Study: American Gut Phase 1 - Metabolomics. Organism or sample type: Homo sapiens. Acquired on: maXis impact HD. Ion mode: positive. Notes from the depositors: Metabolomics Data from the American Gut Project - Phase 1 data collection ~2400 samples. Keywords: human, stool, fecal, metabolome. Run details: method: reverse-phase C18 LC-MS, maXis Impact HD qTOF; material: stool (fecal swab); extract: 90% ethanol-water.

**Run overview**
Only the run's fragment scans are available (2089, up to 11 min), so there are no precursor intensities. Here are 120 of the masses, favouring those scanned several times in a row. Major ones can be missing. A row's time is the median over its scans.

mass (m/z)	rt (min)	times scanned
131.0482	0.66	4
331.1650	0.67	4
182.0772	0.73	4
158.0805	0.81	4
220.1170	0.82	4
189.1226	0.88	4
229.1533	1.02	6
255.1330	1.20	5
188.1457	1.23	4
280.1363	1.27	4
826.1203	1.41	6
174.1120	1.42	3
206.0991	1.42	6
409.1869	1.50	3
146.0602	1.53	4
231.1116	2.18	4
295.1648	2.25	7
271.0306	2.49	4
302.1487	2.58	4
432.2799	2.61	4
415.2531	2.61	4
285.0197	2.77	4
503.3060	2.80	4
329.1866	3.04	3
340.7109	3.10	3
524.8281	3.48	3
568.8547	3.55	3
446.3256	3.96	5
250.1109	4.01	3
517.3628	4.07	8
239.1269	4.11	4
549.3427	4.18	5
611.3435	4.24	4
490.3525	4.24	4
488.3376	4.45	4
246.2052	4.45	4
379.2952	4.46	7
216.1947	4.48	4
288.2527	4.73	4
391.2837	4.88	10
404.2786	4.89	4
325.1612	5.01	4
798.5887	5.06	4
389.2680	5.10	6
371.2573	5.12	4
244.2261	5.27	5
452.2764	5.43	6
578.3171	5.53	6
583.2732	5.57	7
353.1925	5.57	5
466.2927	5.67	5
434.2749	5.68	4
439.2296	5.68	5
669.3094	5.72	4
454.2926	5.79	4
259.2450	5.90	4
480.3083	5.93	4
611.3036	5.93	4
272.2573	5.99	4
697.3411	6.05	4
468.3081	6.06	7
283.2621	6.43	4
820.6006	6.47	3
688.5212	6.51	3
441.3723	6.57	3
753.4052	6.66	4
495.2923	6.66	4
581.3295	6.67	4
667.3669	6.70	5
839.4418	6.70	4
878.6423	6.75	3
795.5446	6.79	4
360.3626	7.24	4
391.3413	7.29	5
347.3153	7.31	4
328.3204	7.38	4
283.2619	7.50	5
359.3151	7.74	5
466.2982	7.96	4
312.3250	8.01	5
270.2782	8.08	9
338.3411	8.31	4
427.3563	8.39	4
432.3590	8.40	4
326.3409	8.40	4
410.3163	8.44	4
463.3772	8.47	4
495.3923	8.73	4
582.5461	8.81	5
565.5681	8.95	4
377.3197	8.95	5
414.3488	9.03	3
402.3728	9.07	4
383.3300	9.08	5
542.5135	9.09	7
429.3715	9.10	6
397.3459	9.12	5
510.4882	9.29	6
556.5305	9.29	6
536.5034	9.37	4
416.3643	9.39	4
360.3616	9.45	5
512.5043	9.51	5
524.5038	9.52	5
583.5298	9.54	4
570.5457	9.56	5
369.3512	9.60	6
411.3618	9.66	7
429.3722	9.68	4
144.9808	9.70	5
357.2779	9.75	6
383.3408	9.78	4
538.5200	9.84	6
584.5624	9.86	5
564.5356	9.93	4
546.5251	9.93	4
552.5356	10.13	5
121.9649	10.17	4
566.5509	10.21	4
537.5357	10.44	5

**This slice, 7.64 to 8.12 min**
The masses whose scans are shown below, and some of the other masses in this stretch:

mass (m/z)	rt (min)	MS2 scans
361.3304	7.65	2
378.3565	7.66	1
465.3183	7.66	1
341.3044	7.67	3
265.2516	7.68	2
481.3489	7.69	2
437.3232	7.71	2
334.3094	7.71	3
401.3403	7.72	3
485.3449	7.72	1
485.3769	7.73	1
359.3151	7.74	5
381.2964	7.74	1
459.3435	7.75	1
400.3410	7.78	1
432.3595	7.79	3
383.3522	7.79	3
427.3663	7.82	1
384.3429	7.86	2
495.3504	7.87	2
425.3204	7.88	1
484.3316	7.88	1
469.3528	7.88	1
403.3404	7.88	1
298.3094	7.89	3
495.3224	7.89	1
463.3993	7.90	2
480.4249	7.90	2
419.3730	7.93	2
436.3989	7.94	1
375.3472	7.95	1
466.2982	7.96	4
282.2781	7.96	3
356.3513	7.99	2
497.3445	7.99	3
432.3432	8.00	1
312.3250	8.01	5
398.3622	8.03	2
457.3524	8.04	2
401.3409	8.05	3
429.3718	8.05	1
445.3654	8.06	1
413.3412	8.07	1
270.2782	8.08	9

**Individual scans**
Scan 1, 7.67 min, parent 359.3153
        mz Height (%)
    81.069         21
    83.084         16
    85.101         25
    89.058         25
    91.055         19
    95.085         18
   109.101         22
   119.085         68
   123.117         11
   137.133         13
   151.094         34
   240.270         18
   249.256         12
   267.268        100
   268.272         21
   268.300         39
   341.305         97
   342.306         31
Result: C21H43O4+; most likely C21H42O4 as [M+H]+. No structure assigned. A better scan would help confirm this.
Annotated peaks: 341.305 C21H41O3+ (loss of H2O) | 267.268 C18H35O+ (loss of C3H8O3) | 249.256 C18H33+ | 151.094 C6H15O4+ | 123.117 C9H15+ | 119.085 C9H11+ | 109.101 C8H13+ | 95.085 C7H11+ | 91.055 C7H7+ | 85.101 C6H13+ | 83.084 C6H11+ | 81.069 C6H9+

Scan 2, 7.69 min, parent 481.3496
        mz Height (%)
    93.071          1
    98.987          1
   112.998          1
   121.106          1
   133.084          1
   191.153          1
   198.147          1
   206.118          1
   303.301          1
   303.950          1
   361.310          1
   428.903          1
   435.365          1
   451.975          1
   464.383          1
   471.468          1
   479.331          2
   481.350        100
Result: Tentative composition C26H50NaO6+. Another ion of the same compound would help confirm this.

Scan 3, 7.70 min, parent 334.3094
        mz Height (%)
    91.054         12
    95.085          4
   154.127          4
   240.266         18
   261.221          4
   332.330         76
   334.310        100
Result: Ion formula C22H40NO+; adduct and structure open. A better scan would help confirm this.

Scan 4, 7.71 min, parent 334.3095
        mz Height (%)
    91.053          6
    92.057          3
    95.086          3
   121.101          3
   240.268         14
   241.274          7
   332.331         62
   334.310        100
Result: Ion formula C22H40NO+; adduct and structure open. A better scan would help confirm this.

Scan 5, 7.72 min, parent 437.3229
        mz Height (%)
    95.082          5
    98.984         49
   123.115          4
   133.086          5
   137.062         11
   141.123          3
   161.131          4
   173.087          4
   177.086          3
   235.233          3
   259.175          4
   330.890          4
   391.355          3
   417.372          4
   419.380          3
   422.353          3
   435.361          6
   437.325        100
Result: Tentative composition C24H46NaO5+. Another ion of the same compound would help confirm this.
Annotated peaks: 437.325 C24H46NaO5+ (precursor) | 161.131 C12H17+

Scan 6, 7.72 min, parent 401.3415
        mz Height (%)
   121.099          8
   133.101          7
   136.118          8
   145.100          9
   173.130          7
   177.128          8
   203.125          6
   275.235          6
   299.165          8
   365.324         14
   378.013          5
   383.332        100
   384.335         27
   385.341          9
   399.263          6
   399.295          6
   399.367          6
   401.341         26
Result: Ion formula C27H45O2+; adduct and structure open.

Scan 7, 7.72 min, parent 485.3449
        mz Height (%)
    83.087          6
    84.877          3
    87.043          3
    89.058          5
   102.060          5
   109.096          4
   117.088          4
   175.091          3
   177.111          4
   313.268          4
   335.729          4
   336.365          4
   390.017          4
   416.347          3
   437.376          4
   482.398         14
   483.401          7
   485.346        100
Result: By mass alone: 87.043 C4H7O2+.

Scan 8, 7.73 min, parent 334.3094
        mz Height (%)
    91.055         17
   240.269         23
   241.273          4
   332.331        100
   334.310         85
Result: Ion formula C22H40NO+; adduct and structure open. A better scan would help confirm this.

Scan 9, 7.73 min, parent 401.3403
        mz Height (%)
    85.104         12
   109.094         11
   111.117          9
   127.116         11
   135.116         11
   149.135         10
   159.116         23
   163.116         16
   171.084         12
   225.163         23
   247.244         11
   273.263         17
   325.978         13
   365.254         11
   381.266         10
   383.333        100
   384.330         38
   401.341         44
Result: Tentative composition C27H45O2+.

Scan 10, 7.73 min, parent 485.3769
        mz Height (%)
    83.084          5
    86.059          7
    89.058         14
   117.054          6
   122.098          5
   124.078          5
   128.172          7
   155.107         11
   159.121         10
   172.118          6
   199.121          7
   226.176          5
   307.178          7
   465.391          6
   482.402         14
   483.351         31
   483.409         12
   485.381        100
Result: By mass alone: 117.054 C5H9O3+, 89.058 C4H9O2+, 86.059 C4H8NO+, 83.084 C6H11+. Commonly read as 89.058 (polyethylene glycol unit), though other structures fit.

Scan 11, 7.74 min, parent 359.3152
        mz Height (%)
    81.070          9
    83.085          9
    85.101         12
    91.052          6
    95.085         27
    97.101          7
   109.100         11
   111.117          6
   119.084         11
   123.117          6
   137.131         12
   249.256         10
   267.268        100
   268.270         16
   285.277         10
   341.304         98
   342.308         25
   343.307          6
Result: Probably MG 18:0, C21H42O4, as [M+H]+.
Annotated peaks: 341.304 C21H41O3+ (loss of H2O) | 285.277 C18H37O2+ (loss of C3H6O2) | 267.268 C18H35O+ (loss of C3H8O3) | 249.256 C18H33+ | 137.131 C10H17+ | 123.117 C9H15+ | 119.084 C9H11+ | 111.117 C8H15+ | 109.100 C8H13+ | 97.101 C7H13+ | 95.085 C7H11+ | 85.101 C6H13+ | 83.085 C6H11+ | 81.070 C6H9+

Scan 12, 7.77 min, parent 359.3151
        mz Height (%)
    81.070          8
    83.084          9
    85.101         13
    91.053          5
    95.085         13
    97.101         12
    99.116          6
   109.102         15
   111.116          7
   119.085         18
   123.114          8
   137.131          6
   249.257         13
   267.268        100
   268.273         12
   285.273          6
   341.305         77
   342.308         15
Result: Probably MG 18:0, C21H42O4, as [M+H]+.
Annotated peaks: 341.305 C21H41O3+ (loss of H2O) | 267.268 C18H35O+ (loss of C3H8O3) | 249.257 C18H33+ | 137.131 C10H17+ | 119.085 C9H11+ | 111.116 C8H15+ | 109.102 C8H13+ | 99.116 C7H15+ | 97.101 C7H13+ | 95.085 C7H11+ | 91.053 C7H7+ | 85.101 C6H13+ | 83.084 C6H11+ | 81.070 C6H9+

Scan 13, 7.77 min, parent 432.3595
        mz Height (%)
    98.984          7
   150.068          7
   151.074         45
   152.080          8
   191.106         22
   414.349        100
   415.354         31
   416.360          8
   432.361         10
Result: Tentative composition C26H46N3O2+. A better scan would help confirm this.

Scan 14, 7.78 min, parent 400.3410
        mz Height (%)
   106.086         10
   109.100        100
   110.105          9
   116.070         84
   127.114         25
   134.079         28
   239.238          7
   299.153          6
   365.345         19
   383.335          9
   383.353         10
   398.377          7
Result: Tentative composition C23H46NO4+.
Annotated peaks: 134.079 C5H12NO3+ | 116.070 C5H10NO2+ | 109.100 C8H13+ | 106.086 C4H12NO2+

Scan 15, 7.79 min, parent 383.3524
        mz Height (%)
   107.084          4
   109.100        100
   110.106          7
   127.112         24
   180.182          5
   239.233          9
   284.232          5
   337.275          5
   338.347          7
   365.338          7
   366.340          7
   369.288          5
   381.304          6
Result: C24H47O3+; most likely C24H46O3 as [M+H]+. No structure assigned.
Annotated peaks: 365.338 C24H45O2+ (loss of H2O) | 127.112 C8H15O+ | 109.100 C8H13+ | 107.084 C8H11+

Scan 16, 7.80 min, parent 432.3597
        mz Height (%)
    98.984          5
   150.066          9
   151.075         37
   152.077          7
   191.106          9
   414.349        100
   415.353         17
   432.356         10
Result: Tentative composition C26H46N3O2+. A better scan would help confirm this.

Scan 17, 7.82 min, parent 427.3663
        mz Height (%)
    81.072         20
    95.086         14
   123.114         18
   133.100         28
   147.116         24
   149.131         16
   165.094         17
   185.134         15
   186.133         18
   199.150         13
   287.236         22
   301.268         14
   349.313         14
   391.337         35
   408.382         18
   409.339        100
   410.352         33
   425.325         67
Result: By mass alone: 149.131 C11H17+, 147.116 C11H15+, 133.100 C10H13+, 95.086 C7H11+.

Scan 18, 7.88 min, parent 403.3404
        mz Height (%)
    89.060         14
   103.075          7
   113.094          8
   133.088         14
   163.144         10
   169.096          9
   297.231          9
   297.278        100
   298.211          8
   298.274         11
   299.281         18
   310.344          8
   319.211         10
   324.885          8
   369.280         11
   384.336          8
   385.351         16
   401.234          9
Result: Tentative composition C23H47O5+.
Annotated peaks: 297.278 C19H37O2+ | 103.075 C5H11O2+

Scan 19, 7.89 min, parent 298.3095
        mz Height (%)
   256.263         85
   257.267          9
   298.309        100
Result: C19H40NO+; most likely C19H39NO as [M+H]+. No structure assigned.
Annotated peaks: 298.309 C19H40NO+ (precursor) | 256.263 C16H34NO+ (loss of C3H6)

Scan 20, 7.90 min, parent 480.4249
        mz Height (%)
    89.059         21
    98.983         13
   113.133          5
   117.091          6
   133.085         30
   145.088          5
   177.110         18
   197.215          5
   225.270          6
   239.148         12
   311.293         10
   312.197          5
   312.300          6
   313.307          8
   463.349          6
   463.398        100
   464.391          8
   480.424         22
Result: Ion formula C26H58NO6+; adduct and structure open. Another ion of the same compound would help confirm this.
Annotated peaks: 480.424 C26H58NO6+ (precursor) | 464.391 C25H54NO6+ (loss of CH4) | 463.398 C26H55O6+ (loss of NH3) | 239.148 C10H23O6+ | 117.091 C6H13O2+ | 113.133 C8H17+

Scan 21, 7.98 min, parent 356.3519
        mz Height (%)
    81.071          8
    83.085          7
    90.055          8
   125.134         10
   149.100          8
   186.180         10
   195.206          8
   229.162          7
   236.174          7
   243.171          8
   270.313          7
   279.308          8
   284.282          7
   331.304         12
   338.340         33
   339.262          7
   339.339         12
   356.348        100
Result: C22H46NO2+; most likely C22H45NO2 as [M+H]+. No structure assigned.

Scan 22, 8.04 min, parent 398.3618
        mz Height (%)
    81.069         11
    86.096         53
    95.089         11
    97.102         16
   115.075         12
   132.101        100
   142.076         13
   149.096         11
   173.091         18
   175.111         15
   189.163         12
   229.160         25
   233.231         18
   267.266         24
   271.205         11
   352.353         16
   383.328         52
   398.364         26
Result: Ion formula C24H48NO3+; adduct and structure open. Class: Carboxylic acids and derivatives.
Annotated peaks: 398.364 C24H48NO3+ (precursor) | 352.353 C23H46NO+ (loss of CH2O2) | 267.266 C18H35O+ | 189.163 C14H21+ | 175.111 C12H15O+ | 149.096 C10H13O+ | 132.101 C6H14NO2+ | 115.075 C6H11O2+ | 97.102 C7H13+ | 86.096 C5H12N+ | 81.069 C6H9+
Possible structures for C24H47NO3 [M+H]+ (probability): 19% 3-methyl-2-(octadecanoylamino)pentanoic acid, CCCCCCCCCCCCCCCCCC(=O)NC(C(=O)O)C(C)CC | 6% 4-methyl-2-(octadecanoylamino)pentanoic acid, CCCCCCCCCCCCCCCCCC(=O)NC(CC(C)C)C(=O)O | 5% 2-(octadecanoylamino)hexanoic acid, CCCCCCCCCCCCCCCCCC(=O)NC(CCCC)C(=O)O | 70% none of these

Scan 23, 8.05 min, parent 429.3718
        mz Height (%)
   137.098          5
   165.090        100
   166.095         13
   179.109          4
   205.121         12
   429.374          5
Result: Ion formula C29H49O2+; adduct and structure open. A better scan would help confirm this.
Annotated peaks: 429.374 C29H49O2+ (precursor) | 205.121 C13H17O2+ | 165.090 C10H13O2+

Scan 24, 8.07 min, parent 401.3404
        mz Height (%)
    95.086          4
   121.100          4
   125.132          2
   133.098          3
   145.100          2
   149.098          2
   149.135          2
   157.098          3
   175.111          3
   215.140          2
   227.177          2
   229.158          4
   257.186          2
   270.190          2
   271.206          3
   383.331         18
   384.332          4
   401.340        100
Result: Ion formula C27H45O2+; adduct and structure open. Class: Steroids and steroid derivatives.
Annotated peaks: 401.340 C27H45O2+ (precursor) | 383.331 C27H43O+ (loss of H2O) | 271.206 C19H27O+ | 229.158 C16H21O+ | 227.177 C17H23+ | 175.111 C12H15O+ | 145.100 C11H13+ | 125.132 C9H17+ | 121.100 C9H13+ | 95.086 C7H11+
Possible structures for C27H44O2 [M+H]+ (probability): 25% alfacalcidol, C=C1C(=CC=C2CCCC3(C)C2CCC3C(C)CCCC(C)C)CC(O)CC1O | 7% 7-Oxocholesterol, CC(C)CCCC(C)C1CCC2C3C(=O)C=C4CC(O)CCC4(C)C3CCC12C | 3% 3beta-hydroxy-5-cholesten-26-al, CC(C=O)CCCC(C)C1CCC2C3CC=C4CC(O)CCC4(C)C3CCC12C | 65% none of these

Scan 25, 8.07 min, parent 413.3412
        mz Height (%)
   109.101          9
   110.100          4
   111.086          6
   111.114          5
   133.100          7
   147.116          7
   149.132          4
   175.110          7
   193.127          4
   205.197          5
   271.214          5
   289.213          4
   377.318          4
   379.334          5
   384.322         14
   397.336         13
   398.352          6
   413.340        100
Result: Tentative composition C28H45O2+.

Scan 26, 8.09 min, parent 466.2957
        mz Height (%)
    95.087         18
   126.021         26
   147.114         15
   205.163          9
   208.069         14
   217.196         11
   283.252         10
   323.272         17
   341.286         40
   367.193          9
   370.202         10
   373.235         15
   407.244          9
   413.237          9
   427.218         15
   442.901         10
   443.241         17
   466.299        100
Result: Tentative composition C26H44NO4S+.
Annotated peaks: 466.299 C26H44NO4S+ (precursor) | 373.235 C23H33O4+ | 370.202 C19H32NO4S+ (loss of C7H12) | 367.193 C20H31O4S+ (loss of C6H13N) | 341.286 C21H41OS+ | 323.272 C24H35+ | 205.163 C11H25OS+ | 126.021 C2H8NO3S+

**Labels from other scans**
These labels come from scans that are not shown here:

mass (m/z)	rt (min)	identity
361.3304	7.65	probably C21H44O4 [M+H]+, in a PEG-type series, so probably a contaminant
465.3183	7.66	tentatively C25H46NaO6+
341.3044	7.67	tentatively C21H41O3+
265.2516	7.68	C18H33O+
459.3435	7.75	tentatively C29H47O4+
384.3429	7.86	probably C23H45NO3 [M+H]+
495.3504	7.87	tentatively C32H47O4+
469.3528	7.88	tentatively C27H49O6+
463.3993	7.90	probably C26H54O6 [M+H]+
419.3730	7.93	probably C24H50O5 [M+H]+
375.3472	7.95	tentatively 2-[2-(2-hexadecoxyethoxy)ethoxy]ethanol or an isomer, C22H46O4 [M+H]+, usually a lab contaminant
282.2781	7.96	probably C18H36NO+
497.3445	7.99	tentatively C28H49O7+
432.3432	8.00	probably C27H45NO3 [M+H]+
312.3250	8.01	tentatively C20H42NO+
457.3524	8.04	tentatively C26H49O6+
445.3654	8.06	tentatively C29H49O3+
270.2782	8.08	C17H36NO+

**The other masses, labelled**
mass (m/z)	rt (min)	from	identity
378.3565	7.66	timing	probably [M+NH4]+ of the molecule that gives 361.3304 (C21H44O4), in a PEG-type series, so probably a contaminant
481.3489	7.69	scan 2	tentatively C26H50NaO6+
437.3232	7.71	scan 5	tentatively C24H46NaO5+
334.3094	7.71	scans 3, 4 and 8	probably C22H40NO+
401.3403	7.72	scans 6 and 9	probably C27H45O2+
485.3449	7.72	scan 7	unknown
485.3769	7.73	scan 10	unknown
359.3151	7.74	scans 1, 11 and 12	likely MG 18:0, C21H42O4 [M+H]+
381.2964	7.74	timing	probably [M+Na]+ of the molecule that gives 359.3151 (likely MG 18:0)
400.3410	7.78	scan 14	tentatively C23H46NO4+
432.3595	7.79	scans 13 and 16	tentatively C26H46N3O2+
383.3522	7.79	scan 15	probably C24H46O3 [M+H]+
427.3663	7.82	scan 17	unknown
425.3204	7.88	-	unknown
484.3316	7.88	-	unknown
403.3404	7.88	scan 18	tentatively C23H47O5+
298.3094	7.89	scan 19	probably C19H39NO [M+H]+
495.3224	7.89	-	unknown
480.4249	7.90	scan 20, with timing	probably [M+NH4]+ of the molecule that gives 463.3993 (C26H54O6)
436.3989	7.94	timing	probably [M+NH4]+ of the molecule that gives 419.3730 (C24H50O5)
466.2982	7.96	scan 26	tentatively C26H44NO4S+
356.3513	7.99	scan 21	probably C22H45NO2 [M+H]+
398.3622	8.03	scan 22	C24H48NO3+
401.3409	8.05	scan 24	C27H45O2+
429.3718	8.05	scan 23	probably C29H49O2+
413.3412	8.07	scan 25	tentatively C28H45O2+

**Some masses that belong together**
- At 7.65 min, 2 masses probably come from one molecule, C21H44O4, in a PEG-type series, so probably a contaminant: 361.3304 [M+H]+ and 378.3565 [M+NH4]+.
- At 7.74 min, 2 masses probably come from one molecule, likely MG 18:0 (C21H42O4): 359.3151 [M+H]+ and 381.2964 [M+Na]+.
- At 7.90 min, 2 masses probably come from one molecule, C26H54O6: 463.3993 [M+H]+ and 480.4249 [M+NH4]+.
- At 7.93 min, 2 masses probably come from one molecule, C24H50O5: 419.3730 [M+H]+ and 436.3989 [M+NH4]+.